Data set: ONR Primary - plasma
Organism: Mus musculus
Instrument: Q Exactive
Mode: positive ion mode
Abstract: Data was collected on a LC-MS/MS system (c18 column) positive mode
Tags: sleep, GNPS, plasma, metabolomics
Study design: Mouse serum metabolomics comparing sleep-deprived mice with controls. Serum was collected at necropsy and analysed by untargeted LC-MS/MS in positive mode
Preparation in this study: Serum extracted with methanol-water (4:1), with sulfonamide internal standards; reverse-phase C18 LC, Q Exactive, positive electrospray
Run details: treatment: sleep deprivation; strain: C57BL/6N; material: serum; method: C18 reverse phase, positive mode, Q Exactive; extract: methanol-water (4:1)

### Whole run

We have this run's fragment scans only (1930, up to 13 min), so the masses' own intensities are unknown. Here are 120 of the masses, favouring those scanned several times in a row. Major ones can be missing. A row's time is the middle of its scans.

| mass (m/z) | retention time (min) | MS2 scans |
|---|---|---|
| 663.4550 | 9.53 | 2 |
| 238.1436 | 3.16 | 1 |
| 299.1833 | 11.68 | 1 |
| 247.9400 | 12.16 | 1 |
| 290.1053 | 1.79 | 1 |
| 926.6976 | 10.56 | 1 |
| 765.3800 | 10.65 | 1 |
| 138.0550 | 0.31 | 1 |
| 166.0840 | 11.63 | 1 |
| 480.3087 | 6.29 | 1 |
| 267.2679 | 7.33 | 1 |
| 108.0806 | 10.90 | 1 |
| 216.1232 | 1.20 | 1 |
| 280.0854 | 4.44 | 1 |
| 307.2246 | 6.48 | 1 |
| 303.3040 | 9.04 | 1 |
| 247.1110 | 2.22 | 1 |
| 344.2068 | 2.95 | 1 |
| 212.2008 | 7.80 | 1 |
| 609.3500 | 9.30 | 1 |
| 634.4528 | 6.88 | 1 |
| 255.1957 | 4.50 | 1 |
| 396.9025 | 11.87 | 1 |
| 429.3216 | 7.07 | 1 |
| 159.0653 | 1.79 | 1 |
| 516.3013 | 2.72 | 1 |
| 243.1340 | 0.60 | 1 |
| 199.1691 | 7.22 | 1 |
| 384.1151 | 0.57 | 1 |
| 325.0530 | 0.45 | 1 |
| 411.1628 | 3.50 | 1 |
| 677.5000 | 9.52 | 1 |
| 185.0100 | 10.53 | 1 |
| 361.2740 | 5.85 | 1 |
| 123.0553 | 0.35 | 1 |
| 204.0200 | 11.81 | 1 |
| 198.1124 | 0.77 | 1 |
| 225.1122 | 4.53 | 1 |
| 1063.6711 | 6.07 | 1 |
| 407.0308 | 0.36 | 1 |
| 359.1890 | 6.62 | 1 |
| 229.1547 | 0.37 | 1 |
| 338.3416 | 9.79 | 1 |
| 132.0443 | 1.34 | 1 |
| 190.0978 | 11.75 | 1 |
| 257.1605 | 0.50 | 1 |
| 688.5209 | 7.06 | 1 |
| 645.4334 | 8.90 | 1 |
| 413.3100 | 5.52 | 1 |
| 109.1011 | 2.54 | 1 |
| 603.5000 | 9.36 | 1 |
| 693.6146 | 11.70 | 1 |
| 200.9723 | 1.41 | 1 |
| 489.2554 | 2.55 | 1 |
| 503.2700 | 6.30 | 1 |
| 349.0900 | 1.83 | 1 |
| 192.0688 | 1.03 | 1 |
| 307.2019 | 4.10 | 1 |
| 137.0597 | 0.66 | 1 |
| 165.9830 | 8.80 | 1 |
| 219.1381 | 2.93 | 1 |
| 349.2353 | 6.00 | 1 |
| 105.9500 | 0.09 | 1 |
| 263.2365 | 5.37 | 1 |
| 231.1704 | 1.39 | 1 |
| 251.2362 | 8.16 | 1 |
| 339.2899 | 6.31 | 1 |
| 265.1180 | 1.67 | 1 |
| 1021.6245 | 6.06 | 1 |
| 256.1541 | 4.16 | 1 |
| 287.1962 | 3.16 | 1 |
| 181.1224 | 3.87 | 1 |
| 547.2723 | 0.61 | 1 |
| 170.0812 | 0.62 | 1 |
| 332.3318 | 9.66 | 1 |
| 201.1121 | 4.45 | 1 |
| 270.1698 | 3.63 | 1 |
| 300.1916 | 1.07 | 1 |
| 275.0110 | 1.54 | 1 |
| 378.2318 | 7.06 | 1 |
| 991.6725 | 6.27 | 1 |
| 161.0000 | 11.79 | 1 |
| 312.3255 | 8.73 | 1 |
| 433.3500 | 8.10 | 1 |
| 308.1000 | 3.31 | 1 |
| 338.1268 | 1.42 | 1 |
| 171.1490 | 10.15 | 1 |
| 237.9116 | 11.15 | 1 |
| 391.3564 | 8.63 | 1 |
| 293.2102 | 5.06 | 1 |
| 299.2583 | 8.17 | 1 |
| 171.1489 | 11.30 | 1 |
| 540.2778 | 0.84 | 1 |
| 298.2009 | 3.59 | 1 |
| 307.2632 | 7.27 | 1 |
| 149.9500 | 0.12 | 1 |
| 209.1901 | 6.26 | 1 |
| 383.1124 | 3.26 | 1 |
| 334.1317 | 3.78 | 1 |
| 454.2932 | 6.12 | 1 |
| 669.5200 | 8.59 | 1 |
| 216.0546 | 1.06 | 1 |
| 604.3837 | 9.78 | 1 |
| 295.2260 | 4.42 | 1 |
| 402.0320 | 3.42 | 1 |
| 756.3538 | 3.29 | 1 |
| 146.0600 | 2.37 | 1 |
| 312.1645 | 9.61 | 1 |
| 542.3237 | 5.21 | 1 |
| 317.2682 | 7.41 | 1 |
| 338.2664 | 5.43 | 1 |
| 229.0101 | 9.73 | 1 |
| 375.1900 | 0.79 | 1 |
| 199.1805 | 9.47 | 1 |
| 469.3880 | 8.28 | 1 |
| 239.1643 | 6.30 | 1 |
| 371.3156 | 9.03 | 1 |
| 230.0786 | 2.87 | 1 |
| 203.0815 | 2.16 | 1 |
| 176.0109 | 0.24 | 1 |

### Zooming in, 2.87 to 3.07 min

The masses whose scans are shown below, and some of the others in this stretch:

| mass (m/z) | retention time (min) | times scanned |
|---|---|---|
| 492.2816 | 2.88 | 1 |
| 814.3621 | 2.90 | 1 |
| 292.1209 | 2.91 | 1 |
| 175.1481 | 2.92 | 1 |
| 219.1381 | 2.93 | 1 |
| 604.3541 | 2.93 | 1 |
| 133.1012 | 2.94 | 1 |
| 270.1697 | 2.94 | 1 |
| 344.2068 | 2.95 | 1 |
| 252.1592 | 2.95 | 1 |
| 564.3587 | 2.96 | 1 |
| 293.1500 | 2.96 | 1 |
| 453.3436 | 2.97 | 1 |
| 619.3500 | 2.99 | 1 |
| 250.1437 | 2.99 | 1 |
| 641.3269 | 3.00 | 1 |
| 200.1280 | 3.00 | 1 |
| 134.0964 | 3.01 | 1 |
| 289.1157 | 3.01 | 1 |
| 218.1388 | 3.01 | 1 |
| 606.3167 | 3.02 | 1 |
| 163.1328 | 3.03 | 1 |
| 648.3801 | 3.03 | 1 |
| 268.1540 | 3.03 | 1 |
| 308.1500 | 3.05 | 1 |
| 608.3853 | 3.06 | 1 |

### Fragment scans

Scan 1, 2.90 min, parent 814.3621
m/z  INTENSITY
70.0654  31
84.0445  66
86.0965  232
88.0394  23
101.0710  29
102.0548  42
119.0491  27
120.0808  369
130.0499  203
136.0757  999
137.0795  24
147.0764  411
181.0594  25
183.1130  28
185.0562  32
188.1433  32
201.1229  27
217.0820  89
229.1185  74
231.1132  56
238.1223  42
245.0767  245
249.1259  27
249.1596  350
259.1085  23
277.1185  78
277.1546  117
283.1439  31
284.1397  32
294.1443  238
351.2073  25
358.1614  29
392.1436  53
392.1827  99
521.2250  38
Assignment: C38H52N7O13+; most likely C38H51N7O13 as [M+H]+. No structure assigned.
Assigned peaks: 84.0445 C4H6NO+ | 86.0965 C5H12N+ | 102.0548 C4H8NO2+ | 120.0808 C8H10N+ | 130.0499 C5H8NO3+ | 136.0757 C8H10NO+ | 147.0764 C5H11N2O3+ | 217.0820 C8H13N2O5+ | 229.1185 C10H17N2O4+ | 231.1132 C13H15N2O2+ | 238.1223 C16H16NO+ | 245.0767 C9H13N2O6+ | 249.1596 C14H21N2O2+ | 277.1546 C15H21N2O3+ | 294.1443 C14H20N3O4+

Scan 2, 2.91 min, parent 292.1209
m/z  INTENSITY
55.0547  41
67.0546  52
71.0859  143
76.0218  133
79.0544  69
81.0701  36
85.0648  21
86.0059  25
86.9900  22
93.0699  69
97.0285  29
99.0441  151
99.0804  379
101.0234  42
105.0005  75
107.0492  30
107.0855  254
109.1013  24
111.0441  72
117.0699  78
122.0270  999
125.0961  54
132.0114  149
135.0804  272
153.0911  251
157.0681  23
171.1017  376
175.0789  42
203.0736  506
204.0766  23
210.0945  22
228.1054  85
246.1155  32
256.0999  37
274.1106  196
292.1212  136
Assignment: C12H22NO5S+; most likely C12H21NO5S as [M+H]+. No structure assigned. Class: Carboxylic acids and derivatives.
Assigned peaks: 55.0547 C4H7+ | 67.0546 C5H7+ | 71.0859 C5H11+ | 76.0218 C2H6NS+ | 79.0544 C6H7+ | 93.0699 C7H9+ (C5H13NO5S lost) | 99.0441 C5H7O2+ (C7H15NO3S lost) | 99.0804 C6H11O+ (C6H11NO4S lost) | 101.0234 C4H5O3+ (C8H17NO2S lost) | 105.0005 C3H5O2S+ (C9H17NO3 lost) | 107.0855 C8H11+ (C4H11NO5S lost) | 111.0441 C6H7O2+ (C6H15NO3S lost) | 117.0699 C9H9+ | 122.0270 C3H8NO2S+ (C9H14O3 lost) | 125.0961 C8H13O+ (C4H9NO4S lost) | 132.0114 C4H6NO2S+ (C8H16O3 lost) | 135.0804 C9H11O+ | 153.0911 C9H13O2+ (C3H9NO3S lost) | 171.1017 C9H15O3+ (C3H7NO2S lost) | 175.0789 C8H15O2S+ (C4H7NO3 lost) | 203.0736 C9H15O3S+ (C3H7NO2 lost) | 228.1054 C11H18NO2S+ (CH2O2 + H2O lost) | 274.1106 C12H20NO4S+ (H2O lost) | 292.1212 precursor

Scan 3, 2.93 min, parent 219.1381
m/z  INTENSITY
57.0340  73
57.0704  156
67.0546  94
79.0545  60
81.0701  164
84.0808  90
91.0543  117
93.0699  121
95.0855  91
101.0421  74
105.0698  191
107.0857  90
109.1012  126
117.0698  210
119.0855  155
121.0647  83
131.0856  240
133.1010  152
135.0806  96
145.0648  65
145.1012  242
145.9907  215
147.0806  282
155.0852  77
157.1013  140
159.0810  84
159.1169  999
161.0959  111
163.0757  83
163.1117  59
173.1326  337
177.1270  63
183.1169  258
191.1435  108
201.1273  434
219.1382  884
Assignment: The ion is C14H19O2+.
Assigned peaks: 57.0340 C3H5O+ (C11H14O lost) | 57.0704 C4H9+ (C10H10O2 lost) | 67.0546 C5H7+ (C9H12O2 lost) | 79.0545 C6H7+ (C8H12O2 lost) | 81.0701 C6H9+ (C8H10O2 lost) | 91.0543 C7H7+ (C7H12O2 lost) | 93.0699 C7H9+ (C7H10O2 lost) | 95.0855 C7H11+ (C7H8O2 lost) | 105.0698 C8H9+ (C6H10O2 lost) | 107.0857 C8H11+ (C6H8O2 lost) | 109.1012 C8H13+ (C6H6O2 lost) | 117.0698 C9H9+ (C5H10O2 lost) | 119.0855 C9H11+ (C5H8O2 lost) | 121.0647 C8H9O+ (C6H10O lost) | 131.0856 C10H11+ (C4H8O2 lost) | 133.1010 C10H13+ (C4H6O2 lost) | 135.0806 C9H11O+ (C5H8O lost) | 145.0648 C10H9O+ (C4H10O lost) | 145.1012 C11H13+ (C3H6O2 lost) | 147.0806 C10H11O+ (C4H8O lost) | 155.0852 C12H11+ | 157.1013 C12H13+ (C2H6O2 lost) | 159.0810 C11H11O+ (C3H8O lost) | 159.1169 C12H15+ (C2H4O2 lost) | 161.0959 C11H13O+ (C3H6O lost) | 163.0757 C10H11O2+ (C4H8 lost) | 163.1117 C11H15O+ (C3H4O lost) | 173.1326 C13H17+ (CH2O2 lost) | 177.1270 C12H17O+ (C2H2O lost) | 183.1169 C14H15+ (2 H2O lost) | 191.1435 C13H19O+ (CO lost) | 201.1273 C14H17O+ (H2O lost) | 219.1382 precursor

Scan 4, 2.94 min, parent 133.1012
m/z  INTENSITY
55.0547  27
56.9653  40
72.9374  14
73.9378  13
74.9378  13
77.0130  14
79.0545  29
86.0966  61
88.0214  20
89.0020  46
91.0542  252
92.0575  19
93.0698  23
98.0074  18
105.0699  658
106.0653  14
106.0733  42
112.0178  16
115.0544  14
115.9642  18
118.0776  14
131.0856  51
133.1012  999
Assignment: The ion is C10H13+.
Assigned peaks: 55.0547 C4H7+ (C6H6 lost) | 79.0545 C6H7+ (C4H6 lost) | 91.0542 C7H7+ (C3H6 lost) | 105.0699 C8H9+ (C2H4 lost) | 133.1012 precursor

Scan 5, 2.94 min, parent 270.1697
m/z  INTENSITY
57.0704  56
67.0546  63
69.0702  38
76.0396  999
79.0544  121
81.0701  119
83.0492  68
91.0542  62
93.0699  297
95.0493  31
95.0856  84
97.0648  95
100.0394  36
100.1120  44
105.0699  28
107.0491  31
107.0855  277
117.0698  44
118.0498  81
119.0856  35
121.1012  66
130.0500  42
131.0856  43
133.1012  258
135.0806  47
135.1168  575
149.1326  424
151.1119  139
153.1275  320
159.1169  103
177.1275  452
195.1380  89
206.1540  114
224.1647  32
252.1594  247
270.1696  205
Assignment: C14H24NO4+; most likely C14H23NO4 as [M+H]+. No structure assigned.
Candidates for C14H23NO4 [M+H]+, with the chance of each: CCCCCC1C(=O)CCC1CC(=O)NCC(=O)O (in silico) (12%) | other (88%)
Assigned peaks: 57.0704 C4H9+ | 67.0546 C5H7+ | 76.0396 C2H6NO2+ (C12H18O2 lost) | 79.0544 C6H7+ (C8H17NO4 lost) | 81.0701 C6H9+ (C8H15NO4 lost) | 83.0492 C5H7O+ (C9H17NO3 lost) | 91.0542 C7H7+ (C7H17NO4 lost) | 93.0699 C7H9+ (C7H15NO4 lost) | 95.0856 C7H11+ (C7H13NO4 lost) | 97.0648 C6H9O+ (C8H15NO3 lost) | 100.1120 C6H14N+ (C8H10O4 lost) | 107.0855 C8H11+ (C6H13NO4 lost) | 117.0698 C9H9+ | 118.0498 C4H8NO3+ (C10H16O lost) | 121.1012 C9H13+ (C5H11NO4 lost) | 130.0500 C5H8NO3+ (C9H16O lost) | 131.0856 C10H11+ | 133.1012 C10H13+ (C4H11NO4 lost) | 135.0806 C9H11O+ (C5H13NO3 lost) | 135.1168 C10H15+ (C4H9NO4 lost) | 149.1326 C11H17+ (C3H7NO4 lost) | 151.1119 C10H15O+ (C4H9NO3 lost) | 153.1275 C10H17O+ (C4H7NO3 lost) | 159.1169 C12H15+ | 177.1275 C12H17O+ (C2H7NO3 lost) | 195.1380 C12H19O2+ (C2H5NO2 lost) | 206.1540 C13H20NO+ (CH2O2 + H2O lost) | 252.1594 C14H22NO3+ (H2O lost) | 270.1696 precursor

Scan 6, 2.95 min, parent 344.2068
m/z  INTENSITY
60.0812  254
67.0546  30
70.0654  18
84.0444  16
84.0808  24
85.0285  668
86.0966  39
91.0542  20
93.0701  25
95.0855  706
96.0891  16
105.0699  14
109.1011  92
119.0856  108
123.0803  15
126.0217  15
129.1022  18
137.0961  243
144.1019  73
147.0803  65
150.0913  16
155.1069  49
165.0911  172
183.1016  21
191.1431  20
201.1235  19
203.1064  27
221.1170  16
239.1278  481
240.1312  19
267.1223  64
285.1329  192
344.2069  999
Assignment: Fragments are those of a acylcarnitine. Mass fits CAR 10:2;O2, C17H29NO6, as [M+H]+. Only the carbons, unsaturation and extra oxygens of the chain are known.
Assigned peaks: 60.0812 C3H10N+ | 67.0546 C5H7+ | 85.0285 C4H5O2+ | 86.0966 C5H12N+ | 95.0855 C7H11+ | 109.1011 C8H13+ | 119.0856 C9H11+ | 137.0961 C9H13O+ | 144.1019 C7H14NO2+ | 147.0803 C10H11O+ | 155.1069 C9H15O2+ (C8H15NO4 lost) | 165.0911 C10H13O2+ (C7H17NO4 lost) | 239.1278 C13H19O4+ (C4H11NO2 lost) | 267.1223 C14H19O5+ | 285.1329 C14H21O6+ (C3H9N lost) | 344.2069 precursor

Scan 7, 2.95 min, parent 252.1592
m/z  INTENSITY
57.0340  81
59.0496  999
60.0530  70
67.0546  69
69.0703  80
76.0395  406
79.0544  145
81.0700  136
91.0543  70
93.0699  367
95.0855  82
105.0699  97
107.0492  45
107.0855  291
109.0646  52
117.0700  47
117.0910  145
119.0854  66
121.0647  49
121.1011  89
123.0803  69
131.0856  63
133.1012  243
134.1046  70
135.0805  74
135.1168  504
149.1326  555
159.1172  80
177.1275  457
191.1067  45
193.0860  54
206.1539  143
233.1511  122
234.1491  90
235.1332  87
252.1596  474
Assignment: Comes out with scan 5, and the two masses fit one molecule, C14H23NO4, as [M+H]+ there and [M+H-H2O]+ here. So this ion is probably C14H22NO3+.
Assigned peaks: 57.0340 C3H5O+ (C11H17NO2 lost) | 59.0496 C3H7O+ (C11H15NO2 lost) | 67.0546 C5H7+ (C9H15NO3 lost) | 69.0703 C5H9+ (C9H13NO3 lost) | 76.0395 C2H6NO2+ (C12H16O lost) | 79.0544 C6H7+ (C8H15NO3 lost) | 81.0700 C6H9+ (C8H13NO3 lost) | 91.0543 C7H7+ (C7H15NO3 lost) | 93.0699 C7H9+ (C7H13NO3 lost) | 95.0855 C7H11+ (C7H11NO3 lost) | 105.0699 C8H9+ (C6H13NO3 lost) | 107.0492 C7H7O+ (C7H15NO2 lost) | 107.0855 C8H11+ (C6H11NO3 lost) | 109.0646 C7H9O+ (C7H13NO2 lost) | 117.0700 C9H9+ (C5H13NO3 lost) | 117.0910 C6H13O2+ (C8H9NO lost) | 119.0854 C9H11+ (C5H11NO3 lost) | 121.0647 C8H9O+ (C6H13NO2 lost) | 121.1011 C9H13+ (C5H9NO3 lost) | 123.0803 C8H11O+ (C6H11NO2 lost) | 131.0856 C10H11+ (C4H11NO3 lost) | 133.1012 C10H13+ (C4H9NO3 lost) | 135.0805 C9H11O+ (C5H11NO2 lost) | 135.1168 C10H15+ (C4H7NO3 lost) | 149.1326 C11H17+ (C3H5NO3 lost) | 159.1172 C12H15+ (C2H7NO3 lost) | 177.1275 C12H17O+ (C2H5NO2 lost) | 191.1067 C12H15O2+ (C2H7NO lost) | 193.0860 C11H13O3+ (C3H9N lost) | 206.1539 C13H20NO+ (CH2O2 lost) | 234.1491 C14H20NO2+ (H2O lost) | 235.1332 C14H19O3+ (NH3 lost) | 252.1596 precursor

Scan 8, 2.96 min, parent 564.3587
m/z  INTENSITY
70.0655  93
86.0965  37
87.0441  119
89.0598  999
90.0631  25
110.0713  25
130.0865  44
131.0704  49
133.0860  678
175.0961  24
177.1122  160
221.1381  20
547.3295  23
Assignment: The ion is C24H54NO13+.
Assigned peaks: 87.0441 C4H7O2+ | 89.0598 C4H9O2+ | 131.0704 C6H11O3+ | 133.0860 C6H13O3+ | 177.1122 C8H17O4+

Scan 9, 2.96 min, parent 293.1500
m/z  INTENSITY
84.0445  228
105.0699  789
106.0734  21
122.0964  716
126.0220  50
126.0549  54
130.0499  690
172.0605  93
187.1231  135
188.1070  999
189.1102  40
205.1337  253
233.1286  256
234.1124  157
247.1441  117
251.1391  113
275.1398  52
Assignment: [M+H]+ of C15H20N2O4, probably 2-acetamido-5-oxo-5-(2-phenylethylamino)pentanoic acid, CC(=O)NC(CCC(=O)NCCc1ccccc1)C(=O)O.
Candidates for C15H20N2O4 [M+H]+, with the chance of each: 2-acetamido-5-oxo-5-(2-phenylethylamino)pentanoic acid, CC(=O)NC(CCC(=O)NCCc1ccccc1)C(=O)O (70%) | other (30%)
Assigned peaks: 84.0445 C4H6NO+ | 105.0699 C8H9+ (piece *CCc1ccccc1) | 122.0964 C8H12N+ (piece *NCCc1ccccc1) | 126.0549 C6H8NO2+ (C9H13NO2 lost) | 130.0499 C5H8NO3+ (piece *CC(NC(C)=O)C(=O)O) | 172.0605 C7H10NO4+ (piece *C(=O)CCC(NC(C)=O)C(=O)O) | 187.1231 C12H15N2+ (C3H6O4 lost) | 188.1070 C12H14NO+ (C3H7NO3 lost) | 205.1337 C12H17N2O+ (C3H4O3 lost) | 233.1286 C13H17N2O2+ (C2H4O2 lost) | 234.1124 C13H16NO3+ (piece *C(CCC(=O)NCCc1ccccc1)C(=O)O) | 247.1441 C14H19N2O2+ (CH2O2 lost) | 251.1391 C13H19N2O3+ (C2H2O lost) | 275.1398 C15H19N2O3+ (H2O lost)

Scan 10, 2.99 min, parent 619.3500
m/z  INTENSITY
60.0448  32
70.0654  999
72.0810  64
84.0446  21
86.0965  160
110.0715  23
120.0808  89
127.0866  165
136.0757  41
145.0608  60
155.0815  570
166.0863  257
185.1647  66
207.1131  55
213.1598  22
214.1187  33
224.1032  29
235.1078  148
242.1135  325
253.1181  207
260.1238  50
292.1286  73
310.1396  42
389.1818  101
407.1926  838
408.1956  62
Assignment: Low-mass fragments fit 155.0815 C7H11N2O2+, 145.0608 C5H9N2O3+, 127.0866 C6H11N2O+, 120.0808 C8H10N+, 86.0965 C5H12N+, 72.0810 C4H10N+, 70.0654 C4H8N+. Formula: undetermined. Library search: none.

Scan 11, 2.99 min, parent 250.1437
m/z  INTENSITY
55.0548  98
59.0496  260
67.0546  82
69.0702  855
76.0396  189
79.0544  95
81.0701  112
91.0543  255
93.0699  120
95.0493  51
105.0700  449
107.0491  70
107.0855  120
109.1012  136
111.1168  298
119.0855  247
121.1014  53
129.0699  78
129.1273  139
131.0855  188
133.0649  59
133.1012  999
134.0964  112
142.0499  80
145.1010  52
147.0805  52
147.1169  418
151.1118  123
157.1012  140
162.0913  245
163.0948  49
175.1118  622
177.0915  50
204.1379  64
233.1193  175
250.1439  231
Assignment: The ion is C14H20NO3+. Class: Carboxylic acids and derivatives.
Assigned peaks: 55.0548 C4H7+ (C10H13NO3 lost) | 59.0496 C3H7O+ (C11H13NO2 lost) | 67.0546 C5H7+ (C9H13NO3 lost) | 69.0702 C5H9+ (C9H11NO3 lost) | 76.0396 C2H6NO2+ (C12H14O lost) | 79.0544 C6H7+ (C8H13NO3 lost) | 81.0701 C6H9+ (C8H11NO3 lost) | 91.0543 C7H7+ (C7H13NO3 lost) | 93.0699 C7H9+ (C7H11NO3 lost) | 95.0493 C6H7O+ (C8H13NO2 lost) | 105.0700 C8H9+ (C6H11NO3 lost) | 107.0491 C7H7O+ (C7H13NO2 lost) | 107.0855 C8H11+ (C6H9NO3 lost) | 109.1012 C8H13+ (C6H7NO3 lost) | 111.1168 C8H15+ (C6H5NO3 lost) | 119.0855 C9H11+ (C5H9NO3 lost) | 121.1014 C9H13+ (C5H7NO3 lost) | 129.0699 C10H9+ (C4H11NO3 lost) | 129.1273 C8H17O+ (C6H3NO2 lost) | 131.0855 C10H11+ (C4H9NO3 lost) | 133.0649 C9H9O+ (C5H11NO2 lost) | 133.1012 C10H13+ (C4H7NO3 lost) | 134.0964 C9H12N+ (C5H8O3 lost) | 142.0499 C6H8NO3+ (C8H12 lost) | 145.1010 C11H13+ (C3H7NO3 lost) | 147.0805 C10H11O+ (C4H9NO2 lost) | 147.1169 C11H15+ (C3H5NO3 lost) | 151.1118 C10H15O+ (C4H5NO2 lost) | 157.1012 C12H13+ (C2H7NO3 lost) | 162.0913 C10H12NO+ (C4H8O2 lost) | 175.1118 C12H15O+ (C2H5NO2 lost) | 177.0915 C11H13O2+ (C3H7NO lost) | 204.1379 C13H18NO+ (CH2O2 lost) | 250.1439 precursor

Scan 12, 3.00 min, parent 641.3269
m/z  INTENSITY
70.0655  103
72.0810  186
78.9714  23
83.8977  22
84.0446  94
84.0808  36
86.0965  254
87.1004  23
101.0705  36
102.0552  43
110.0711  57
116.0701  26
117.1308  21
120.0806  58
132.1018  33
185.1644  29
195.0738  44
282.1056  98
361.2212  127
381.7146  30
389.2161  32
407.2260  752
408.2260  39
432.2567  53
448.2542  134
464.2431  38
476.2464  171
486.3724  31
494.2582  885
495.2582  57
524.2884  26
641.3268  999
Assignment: Low-mass fragments fit 120.0806 C8H10N+, 110.0711 C5H8N3+, 86.0965 C5H12N+, 84.0446 C4H6NO+, 72.0810 C4H10N+, 70.0655 C4H8N+. Formula: undetermined. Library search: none.

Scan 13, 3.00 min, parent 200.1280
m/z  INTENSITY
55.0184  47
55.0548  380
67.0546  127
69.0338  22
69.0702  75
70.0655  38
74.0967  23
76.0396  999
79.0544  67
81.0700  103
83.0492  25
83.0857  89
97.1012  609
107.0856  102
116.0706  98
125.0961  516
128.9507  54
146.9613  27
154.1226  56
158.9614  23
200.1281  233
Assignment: The ion is C10H18NO3+.
Assigned peaks: 55.0184 C3H3O+ (C7H15NO2 lost) | 55.0548 C4H7+ (C6H11NO3 lost) | 67.0546 C5H7+ (C5H11NO3 lost) | 69.0702 C5H9+ (C5H9NO3 lost) | 76.0396 C2H6NO2+ (C8H12O lost) | 79.0544 C6H7+ (C4H11NO3 lost) | 81.0700 C6H9+ (C4H9NO3 lost) | 83.0857 C6H11+ (C4H7NO3 lost) | 97.1012 C7H13+ (C3H5NO3 lost) | 107.0856 C8H11+ (C2H7NO3 lost) | 116.0706 C5H10NO2+ (C5H8O lost) | 125.0961 C8H13O+ (C2H5NO2 lost) | 154.1226 C9H16NO+ (CH2O2 lost) | 200.1281 precursor

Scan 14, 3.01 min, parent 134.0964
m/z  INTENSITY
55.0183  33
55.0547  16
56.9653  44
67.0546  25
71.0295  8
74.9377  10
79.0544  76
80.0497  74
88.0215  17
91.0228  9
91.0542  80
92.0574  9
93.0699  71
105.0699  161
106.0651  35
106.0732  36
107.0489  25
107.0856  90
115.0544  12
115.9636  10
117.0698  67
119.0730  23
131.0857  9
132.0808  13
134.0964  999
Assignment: The ion is C9H12N+.
Candidates, with the chance of each: Tetrahydroisoquinoline, c1ccc2c(c1)CCNC2 as [M+H]+ (25%) | 4-Hydroxyamphetamine, CC(N)Cc1ccc(O)cc1 as [M+H-H2O]+ (7%) | other (68%)
Assigned peaks: 55.0547 C4H7+ (C5H5N lost) | 67.0546 C5H7+ (C4H5N lost) | 79.0544 C6H7+ (C3H5N lost) | 80.0497 C5H6N+ (C4H6 lost) | 91.0542 C7H7+ (C2H5N lost) | 93.0699 C7H9+ (C2H3N lost) | 105.0699 C8H9+ (CH3N lost) | 106.0651 C7H8N+ (C2H4 lost) | 107.0856 C8H11+ (HCN lost) | 117.0698 C9H9+ (NH3 lost) | 119.0730 C8H9N+• | 134.0964 precursor

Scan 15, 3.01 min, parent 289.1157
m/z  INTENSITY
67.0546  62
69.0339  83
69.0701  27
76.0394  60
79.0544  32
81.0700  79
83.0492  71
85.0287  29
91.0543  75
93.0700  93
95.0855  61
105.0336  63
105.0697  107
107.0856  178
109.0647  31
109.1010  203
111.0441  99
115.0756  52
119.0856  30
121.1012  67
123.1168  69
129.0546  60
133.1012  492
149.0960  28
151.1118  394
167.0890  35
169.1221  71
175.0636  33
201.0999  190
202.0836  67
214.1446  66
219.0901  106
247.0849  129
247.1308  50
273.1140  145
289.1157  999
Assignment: Low-mass fragments fit 151.1118 C10H15O+, 149.0960 C10H13O+, 133.1012 C10H13+, 129.0546 C6H9O3+, 123.1168 C9H15+, 121.1012 C9H13+, 119.0856 C9H11+, 115.0756 C6H11O2+, 111.0441 C6H7O2+, 109.1010 C8H13+, 109.0647 C7H9O+, 107.0856 C8H11+, 105.0697 C8H9+, 95.0855 C7H11+, 93.0700 C7H9+, 91.0543 C7H7+, 85.0287 C4H5O2+, 83.0492 C5H7O+, 81.0700 C6H9+, 79.0544 C6H7+, 76.0394 C2H6NO2+, 69.0701 C5H9+, 69.0339 C4H5O+, 67.0546 C5H7+. Formula: undetermined. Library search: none.

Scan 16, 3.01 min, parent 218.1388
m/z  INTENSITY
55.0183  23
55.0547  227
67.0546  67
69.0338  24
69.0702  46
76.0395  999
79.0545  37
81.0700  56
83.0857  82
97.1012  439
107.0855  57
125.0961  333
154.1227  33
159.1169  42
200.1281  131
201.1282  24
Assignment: The ion is C10H20NO4+. Class: Carboxylic acids and derivatives.
Assigned peaks: 55.0547 C4H7+ (C6H13NO4 lost) | 67.0546 C5H7+ (C5H13NO4 lost) | 69.0702 C5H9+ (C5H11NO4 lost) | 76.0395 C2H6NO2+ (C8H14O2 lost) | 81.0700 C6H9+ (C4H11NO4 lost) | 83.0857 C6H11+ (C4H9NO4 lost) | 97.1012 C7H13+ (C3H7NO4 lost) | 107.0855 C8H11+ | 125.0961 C8H13O+ (C2H7NO3 lost) | 200.1281 C10H18NO3+ (H2O lost)

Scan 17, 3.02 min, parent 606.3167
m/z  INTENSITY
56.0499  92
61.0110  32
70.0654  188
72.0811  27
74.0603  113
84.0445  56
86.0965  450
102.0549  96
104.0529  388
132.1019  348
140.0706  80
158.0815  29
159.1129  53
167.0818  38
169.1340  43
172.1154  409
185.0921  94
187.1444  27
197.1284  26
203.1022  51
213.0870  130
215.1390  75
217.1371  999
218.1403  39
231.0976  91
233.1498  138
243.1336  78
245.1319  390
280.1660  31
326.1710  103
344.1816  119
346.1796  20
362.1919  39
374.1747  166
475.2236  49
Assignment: C26H48N5O9S+; most likely C26H47N5O9S as [M+H]+. No structure assigned.
Assigned peaks: 56.0499 C3H6N+ | 70.0654 C4H8N+ | 74.0603 C3H8NO+ | 84.0445 C4H6NO+ | 86.0965 C5H12N+ | 102.0549 C4H8NO2+ | 104.0529 C4H10NS+ | 132.1019 C6H14NO2+ | 140.0706 C7H10NO2+ | 159.1129 C7H15N2O2+ | 169.1340 C9H17N2O+ | 172.1154 C9H18NS+ | 185.0921 C8H13N2O3+ | 203.1022 C8H15N2O4+ | 213.0870 C9H13N2O4+ | 215.1390 C10H19N2O3+ | 217.1371 C10H21N2OS+ | 231.0976 C9H15N2O5+ | 233.1498 C10H21N2O4+ | 243.1336 C11H19N2O4+ | 326.1710 C15H24N3O5+ | 344.1816 C15H26N3O6+ | 374.1747 C16H28N3O5S+

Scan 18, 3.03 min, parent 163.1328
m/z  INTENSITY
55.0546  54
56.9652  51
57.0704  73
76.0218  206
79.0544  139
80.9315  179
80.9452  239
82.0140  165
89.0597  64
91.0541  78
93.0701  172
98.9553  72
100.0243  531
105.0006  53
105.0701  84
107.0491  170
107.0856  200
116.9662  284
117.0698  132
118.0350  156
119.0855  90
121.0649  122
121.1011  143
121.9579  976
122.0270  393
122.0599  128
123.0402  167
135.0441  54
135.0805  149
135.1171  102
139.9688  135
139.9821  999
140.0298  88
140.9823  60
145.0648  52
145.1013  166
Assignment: Best ion formula, uncertain: C8H19O3+. Some main peaks are unassigned, so the spectrum may be mixed.

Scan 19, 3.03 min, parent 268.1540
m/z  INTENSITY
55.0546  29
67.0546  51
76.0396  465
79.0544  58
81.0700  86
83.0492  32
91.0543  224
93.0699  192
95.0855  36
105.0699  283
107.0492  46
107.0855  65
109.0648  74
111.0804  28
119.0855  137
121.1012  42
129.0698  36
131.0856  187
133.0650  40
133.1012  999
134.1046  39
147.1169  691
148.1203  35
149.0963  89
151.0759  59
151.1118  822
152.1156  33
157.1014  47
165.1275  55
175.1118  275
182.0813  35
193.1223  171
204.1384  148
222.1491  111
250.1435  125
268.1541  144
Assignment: C14H22NO4+; most likely C14H21NO4 as [M+H]+. No structure assigned.
Candidates for C14H21NO4 [M+H]+, with the chance of each: CCC=CCC1C(=O)CCC1CC(=O)NCC(=O)O (in silico) (20%) | other (80%)
Assigned peaks: 67.0546 C5H7+ | 76.0396 C2H6NO2+ (C12H16O2 lost) | 79.0544 C6H7+ (C8H15NO4 lost) | 81.0700 C6H9+ (C8H13NO4 lost) | 91.0543 C7H7+ (C7H15NO4 lost) | 93.0699 C7H9+ (C7H13NO4 lost) | 105.0699 C8H9+ (C6H13NO4 lost) | 107.0492 C7H7O+ (C7H15NO3 lost) | 107.0855 C8H11+ (C6H11NO4 lost) | 109.0648 C7H9O+ (C7H13NO3 lost) | 119.0855 C9H11+ (C5H11NO4 lost) | 121.1012 C9H13+ (C5H9NO4 lost) | 131.0856 C10H11+ (C4H11NO4 lost) | 133.1012 C10H13+ (C4H9NO4 lost) | 147.1169 C11H15+ (C3H7NO4 lost) | 149.0963 C10H13O+ (C4H9NO3 lost) | 151.0759 C9H11O2+ (C5H11NO2 lost) | 151.1118 C10H15O+ (C4H7NO3 lost) | 157.1014 C12H13+ | 165.1275 C11H17O+ (C3H5NO3 lost) | 175.1118 C12H15O+ (C2H7NO3 lost) | 193.1223 C12H17O2+ (C2H5NO2 lost) | 204.1384 C13H18NO+ (CH2O2 + H2O lost) | 222.1491 C13H20NO2+ (CH2O2 lost) | 250.1435 C14H20NO3+ (H2O lost) | 268.1541 precursor

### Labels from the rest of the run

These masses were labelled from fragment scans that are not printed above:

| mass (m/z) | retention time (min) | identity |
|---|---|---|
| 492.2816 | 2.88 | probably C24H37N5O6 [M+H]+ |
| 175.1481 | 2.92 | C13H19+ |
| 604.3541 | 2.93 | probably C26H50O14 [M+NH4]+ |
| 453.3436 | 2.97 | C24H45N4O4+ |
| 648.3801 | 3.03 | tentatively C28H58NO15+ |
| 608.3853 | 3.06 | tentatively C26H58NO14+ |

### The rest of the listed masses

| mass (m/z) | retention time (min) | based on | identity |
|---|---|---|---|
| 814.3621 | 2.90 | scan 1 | probably C38H51N7O13 [M+H]+ |
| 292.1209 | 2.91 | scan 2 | probably C12H21NO5S [M+H]+ |
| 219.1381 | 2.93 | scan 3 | C14H19O2+ |
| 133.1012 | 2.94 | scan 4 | C10H13+ |
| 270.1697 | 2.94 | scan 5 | probably C14H23NO4 [M+H]+ |
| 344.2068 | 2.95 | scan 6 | CAR 10:2;O2, C17H29NO6 [M+H]+ |
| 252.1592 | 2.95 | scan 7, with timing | probably [M+H-H2O]+ of the molecule that gives 270.1697 (C14H23NO4) |
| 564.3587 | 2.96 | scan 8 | C24H54NO13+ |
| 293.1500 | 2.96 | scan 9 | likely 2-acetamido-5-oxo-5-(2-phenylethylamino)pentanoic acid, C15H20N2O4 [M+H]+ |
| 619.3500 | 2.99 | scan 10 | unknown |
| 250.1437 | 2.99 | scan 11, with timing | probably [M+H-H2O]+ of the molecule that gives 268.1540 (C14H21NO4) |
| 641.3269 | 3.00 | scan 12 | unknown |
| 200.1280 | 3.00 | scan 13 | C10H18NO3+ |
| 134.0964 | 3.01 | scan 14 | C9H12N+ |
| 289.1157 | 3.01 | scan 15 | unknown |
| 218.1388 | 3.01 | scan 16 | C10H20NO4+ |
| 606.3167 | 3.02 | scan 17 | probably C26H47N5O9S [M+H]+ |
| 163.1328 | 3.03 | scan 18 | tentatively C8H19O3+ (the spectrum may be mixed) |
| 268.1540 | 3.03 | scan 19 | probably C14H21NO4 [M+H]+ |
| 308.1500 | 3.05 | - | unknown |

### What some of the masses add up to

- At 2.94 min, 2 masses probably come from one molecule, C14H23NO4: 270.1697 [M+H]+ and 252.1592 [M+H-H2O]+.
- At 3.03 min, 2 masses probably come from one molecule, C14H21NO4: 268.1540 [M+H]+ and 250.1437 [M+H-H2O]+.